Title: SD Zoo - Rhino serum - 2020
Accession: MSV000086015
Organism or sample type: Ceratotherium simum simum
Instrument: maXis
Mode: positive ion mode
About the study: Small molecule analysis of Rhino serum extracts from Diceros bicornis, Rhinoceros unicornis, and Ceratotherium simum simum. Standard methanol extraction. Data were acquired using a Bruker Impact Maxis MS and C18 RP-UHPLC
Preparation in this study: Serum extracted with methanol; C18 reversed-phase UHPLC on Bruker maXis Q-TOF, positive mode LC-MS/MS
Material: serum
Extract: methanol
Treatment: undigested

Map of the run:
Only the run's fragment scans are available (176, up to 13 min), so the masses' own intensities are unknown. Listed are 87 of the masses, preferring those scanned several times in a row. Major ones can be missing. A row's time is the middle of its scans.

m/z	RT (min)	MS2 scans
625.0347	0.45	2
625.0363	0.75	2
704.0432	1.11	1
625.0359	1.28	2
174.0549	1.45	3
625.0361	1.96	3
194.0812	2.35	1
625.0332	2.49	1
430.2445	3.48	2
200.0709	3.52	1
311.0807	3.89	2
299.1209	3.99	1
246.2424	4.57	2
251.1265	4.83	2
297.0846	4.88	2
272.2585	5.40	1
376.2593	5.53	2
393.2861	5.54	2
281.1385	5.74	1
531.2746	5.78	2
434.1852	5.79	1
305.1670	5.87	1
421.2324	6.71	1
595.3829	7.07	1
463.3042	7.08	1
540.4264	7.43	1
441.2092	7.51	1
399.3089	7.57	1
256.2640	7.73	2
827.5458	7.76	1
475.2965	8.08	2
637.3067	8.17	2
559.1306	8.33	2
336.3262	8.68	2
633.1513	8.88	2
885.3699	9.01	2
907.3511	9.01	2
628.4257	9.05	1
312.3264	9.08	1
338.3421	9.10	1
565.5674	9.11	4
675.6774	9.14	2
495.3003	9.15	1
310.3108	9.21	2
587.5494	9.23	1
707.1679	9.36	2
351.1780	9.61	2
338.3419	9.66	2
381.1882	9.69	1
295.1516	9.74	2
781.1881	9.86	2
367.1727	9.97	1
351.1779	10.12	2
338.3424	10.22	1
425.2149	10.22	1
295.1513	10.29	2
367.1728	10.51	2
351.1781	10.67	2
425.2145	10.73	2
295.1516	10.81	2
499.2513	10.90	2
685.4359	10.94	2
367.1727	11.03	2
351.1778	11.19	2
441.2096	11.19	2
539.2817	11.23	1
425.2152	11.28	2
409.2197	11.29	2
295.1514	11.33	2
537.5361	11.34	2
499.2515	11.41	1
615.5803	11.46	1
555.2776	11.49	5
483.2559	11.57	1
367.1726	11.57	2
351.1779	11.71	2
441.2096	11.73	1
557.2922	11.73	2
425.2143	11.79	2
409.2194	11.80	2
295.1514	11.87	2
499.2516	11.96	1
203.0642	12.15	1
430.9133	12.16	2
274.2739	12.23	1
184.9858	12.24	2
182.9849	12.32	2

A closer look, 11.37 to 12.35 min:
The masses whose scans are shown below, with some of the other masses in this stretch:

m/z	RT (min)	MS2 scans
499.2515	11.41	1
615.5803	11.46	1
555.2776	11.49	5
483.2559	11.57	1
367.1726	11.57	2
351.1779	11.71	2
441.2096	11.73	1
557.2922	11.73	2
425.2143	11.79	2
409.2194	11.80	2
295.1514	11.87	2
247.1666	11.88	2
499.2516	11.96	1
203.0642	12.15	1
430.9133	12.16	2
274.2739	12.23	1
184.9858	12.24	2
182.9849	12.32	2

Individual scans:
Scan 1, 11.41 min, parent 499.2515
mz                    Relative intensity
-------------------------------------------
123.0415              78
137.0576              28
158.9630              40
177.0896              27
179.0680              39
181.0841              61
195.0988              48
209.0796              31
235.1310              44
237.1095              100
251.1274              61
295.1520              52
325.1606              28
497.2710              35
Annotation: Ion formula probably C23H40NaO10+. This scan alone may not settle the call.
Peaks: 325.1606: C15H26NaO6+ loss of C8H14O4; 295.1520: C14H24NaO5+; 235.1310: C12H20NaO3+; 209.0796: C9H14NaO4+; 195.0988: C9H16NaO3+; 181.0841: C8H14NaO3+; 179.0680: C8H12NaO3+; 177.0896: C9H14NaO2+; 137.0576: C6H10NaO2+

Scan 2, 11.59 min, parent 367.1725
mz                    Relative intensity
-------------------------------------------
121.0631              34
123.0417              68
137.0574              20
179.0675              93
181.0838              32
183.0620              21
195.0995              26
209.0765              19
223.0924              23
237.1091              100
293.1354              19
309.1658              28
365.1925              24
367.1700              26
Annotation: Ion C17H28NaO7+, likely [M+Na]+ of C17H28O7; structure open. This scan alone may not settle the call.
Peaks: 309.1658: C15H26NaO5+ loss of C2H2O2; 293.1354: C14H22NaO5+ loss of C3H6O2; 195.0995: C9H16NaO3+ loss of C8H12O4; 183.0620: C7H12NaO4+ loss of C10H16O3; 181.0838: C8H14NaO3+ loss of C9H14O4; 179.0675: C8H12NaO3+ loss of C9H16O4; 137.0574: C6H10NaO2+; 121.0631: C6H10NaO+

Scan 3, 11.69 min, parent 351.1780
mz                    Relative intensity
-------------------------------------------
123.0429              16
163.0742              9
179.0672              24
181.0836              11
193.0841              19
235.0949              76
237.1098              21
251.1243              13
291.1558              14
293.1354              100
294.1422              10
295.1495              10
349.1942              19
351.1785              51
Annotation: Ion C17H28NaO6+, likely [M+Na]+ of C17H28O6; structure open.
Peaks: 351.1785: precursor; 293.1354: C14H22NaO5+ loss of C3H6O; 291.1558: C15H24NaO4+ loss of C2H4O2; 251.1243: C12H20NaO4+ loss of C5H8O2; 235.0949: C11H16NaO4+ loss of C6H12O2; 193.0841: C9H14NaO3+ loss of C8H14O3; 181.0836: C8H14NaO3+ loss of C9H14O3; 179.0672: C8H12NaO3+ loss of C9H16O3; 163.0742: C8H12NaO2+ loss of C9H16O4

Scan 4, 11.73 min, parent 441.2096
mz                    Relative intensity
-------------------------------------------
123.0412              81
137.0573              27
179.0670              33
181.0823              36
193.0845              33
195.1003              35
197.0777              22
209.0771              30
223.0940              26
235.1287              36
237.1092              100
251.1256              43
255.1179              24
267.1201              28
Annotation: Ion C20H34NaO9+, likely [M+Na]+ of C20H34O9; structure open.
Peaks: 267.1201: C12H20NaO5+ loss of C8H14O4; 251.1256: C12H20NaO4+ loss of C8H14O5; 223.0940: C10H16NaO4+; 197.0777: C8H14NaO4+; 195.1003: C9H16NaO3+; 193.0845: C9H14NaO3+; 179.0670: C8H12NaO3+; 137.0573: C6H10NaO2+

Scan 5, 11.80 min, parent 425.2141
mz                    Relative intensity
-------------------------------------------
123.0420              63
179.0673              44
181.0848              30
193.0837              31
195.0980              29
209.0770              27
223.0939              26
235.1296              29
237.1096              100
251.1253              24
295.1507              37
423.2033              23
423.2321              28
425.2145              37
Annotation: Ion C20H34NaO8+, likely [M+Na]+ of C20H34O8; structure open.
Peaks: 425.2145: precursor; 295.1507: C14H24NaO5+ loss of C6H10O3; 251.1253: C12H20NaO4+ loss of C8H14O4; 235.1296: C12H20NaO3+ loss of C8H14O5; 223.0939: C10H16NaO4+; 193.0837: C9H14NaO3+; 181.0848: C8H14NaO3+; 179.0673: C8H12NaO3+

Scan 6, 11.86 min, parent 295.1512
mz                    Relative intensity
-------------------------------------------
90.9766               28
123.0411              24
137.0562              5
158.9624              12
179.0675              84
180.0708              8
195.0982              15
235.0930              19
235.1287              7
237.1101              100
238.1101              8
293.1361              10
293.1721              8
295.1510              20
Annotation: Ion formula probably C14H24NaO5+.
Peaks: 295.1510: precursor; 235.0930: C11H16NaO4+ loss of C3H8O; 195.0982: C9H16NaO3+ loss of C5H8O2; 179.0675: C8H12NaO3+ loss of C6H12O2
Chance of each structure for C14H24O5 [M+Na]+: 1,2-bis[(4S)-2,2-dimethyl-1,3-dioxolan-4-yl]but-3-en-2-ol, C=CC(O)(CC1COC(C)(C)O1)C1COC(C)(C)O1: 0.16; other: 0.84

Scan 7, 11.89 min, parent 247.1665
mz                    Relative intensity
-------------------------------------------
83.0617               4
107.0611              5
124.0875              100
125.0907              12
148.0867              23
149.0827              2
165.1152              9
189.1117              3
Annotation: Ion formula probably C12H19N6+.
Peaks: 148.0867: C8H10N3+ loss of C4H9N3; 124.0875: C6H10N3+ loss of C6H9N3; 107.0611: C6H7N2+ loss of C6H12N4

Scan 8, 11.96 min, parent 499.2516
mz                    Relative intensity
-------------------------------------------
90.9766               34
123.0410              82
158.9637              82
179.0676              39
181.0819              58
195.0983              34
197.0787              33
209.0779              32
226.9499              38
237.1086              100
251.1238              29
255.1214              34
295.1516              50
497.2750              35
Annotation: Ion formula probably C23H40NaO10+. This scan alone may not settle the call.
Peaks: 295.1516: C14H24NaO5+; 209.0779: C9H14NaO4+; 197.0787: C8H14NaO4+; 195.0983: C9H16NaO3+; 179.0676: C8H12NaO3+

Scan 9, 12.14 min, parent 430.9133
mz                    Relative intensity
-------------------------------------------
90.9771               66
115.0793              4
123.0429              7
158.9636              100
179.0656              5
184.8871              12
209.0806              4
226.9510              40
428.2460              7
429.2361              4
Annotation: Likely salt cluster ion.

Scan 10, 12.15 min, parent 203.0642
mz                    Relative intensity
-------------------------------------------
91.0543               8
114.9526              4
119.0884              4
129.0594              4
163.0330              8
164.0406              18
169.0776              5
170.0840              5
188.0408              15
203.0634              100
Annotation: Ion formula probably C11H11N2S+.
Peaks: 203.0634: precursor; 188.0408: C10H8N2S+•; 170.0840: C11H10N2+•; 164.0406: C8H8N2S+•; 163.0330: C8H7N2S+ loss of C3H4; 91.0543: C7H7+ loss of C4H4N2S
Chance of each structure: 1,4-dimethyl-[1,3]thiazolo[3,2-a]benzimidazol-4-ium, Cc1csc2n1c1ccccc1[n+]2C as [M]+: 0.07; 1-methyl-2-prop-2-ynylsulfanylbenzimidazole, C#CCSc1nc2ccccc2n1C as [M+H]+: 0.04; other: 0.89

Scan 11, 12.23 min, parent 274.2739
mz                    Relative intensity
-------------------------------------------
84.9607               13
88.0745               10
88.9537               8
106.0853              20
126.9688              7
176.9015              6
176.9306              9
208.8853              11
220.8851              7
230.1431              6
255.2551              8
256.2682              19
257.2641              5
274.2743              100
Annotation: Composition C16H36NO2+; not identified further.

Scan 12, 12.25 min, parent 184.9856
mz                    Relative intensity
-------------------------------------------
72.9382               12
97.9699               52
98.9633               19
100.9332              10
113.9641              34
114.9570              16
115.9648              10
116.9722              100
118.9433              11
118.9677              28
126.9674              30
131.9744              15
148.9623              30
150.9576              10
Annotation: Likely inorganic or metal-containing ion.

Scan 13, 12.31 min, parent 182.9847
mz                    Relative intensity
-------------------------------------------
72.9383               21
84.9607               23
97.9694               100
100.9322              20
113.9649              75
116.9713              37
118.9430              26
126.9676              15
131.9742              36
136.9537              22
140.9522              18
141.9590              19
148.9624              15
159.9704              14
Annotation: Likely inorganic or metal-containing ion.

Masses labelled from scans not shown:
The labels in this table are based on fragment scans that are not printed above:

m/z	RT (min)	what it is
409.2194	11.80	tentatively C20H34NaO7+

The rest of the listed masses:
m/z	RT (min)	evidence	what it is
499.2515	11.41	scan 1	tentatively C23H40NaO10+
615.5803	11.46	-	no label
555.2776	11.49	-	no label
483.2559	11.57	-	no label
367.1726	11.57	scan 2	probably C17H28O7 [M+Na]+
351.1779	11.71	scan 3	probably C17H28O6 [M+Na]+
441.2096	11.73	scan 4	probably C20H34O9 [M+Na]+
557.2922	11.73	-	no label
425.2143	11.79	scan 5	probably C20H34O8 [M+Na]+
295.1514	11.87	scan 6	tentatively C14H24NaO5+
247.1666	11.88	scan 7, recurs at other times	tentatively C12H19N6+ (perhaps background, or a peak's tail)
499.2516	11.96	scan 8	tentatively C23H40NaO10+
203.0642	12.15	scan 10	tentatively C11H11N2S+
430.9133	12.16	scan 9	probably a salt cluster ion
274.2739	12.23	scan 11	probably C16H36NO2+
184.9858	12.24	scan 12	probably an inorganic or metal-containing ion
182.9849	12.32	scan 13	probably an inorganic or metal-containing ion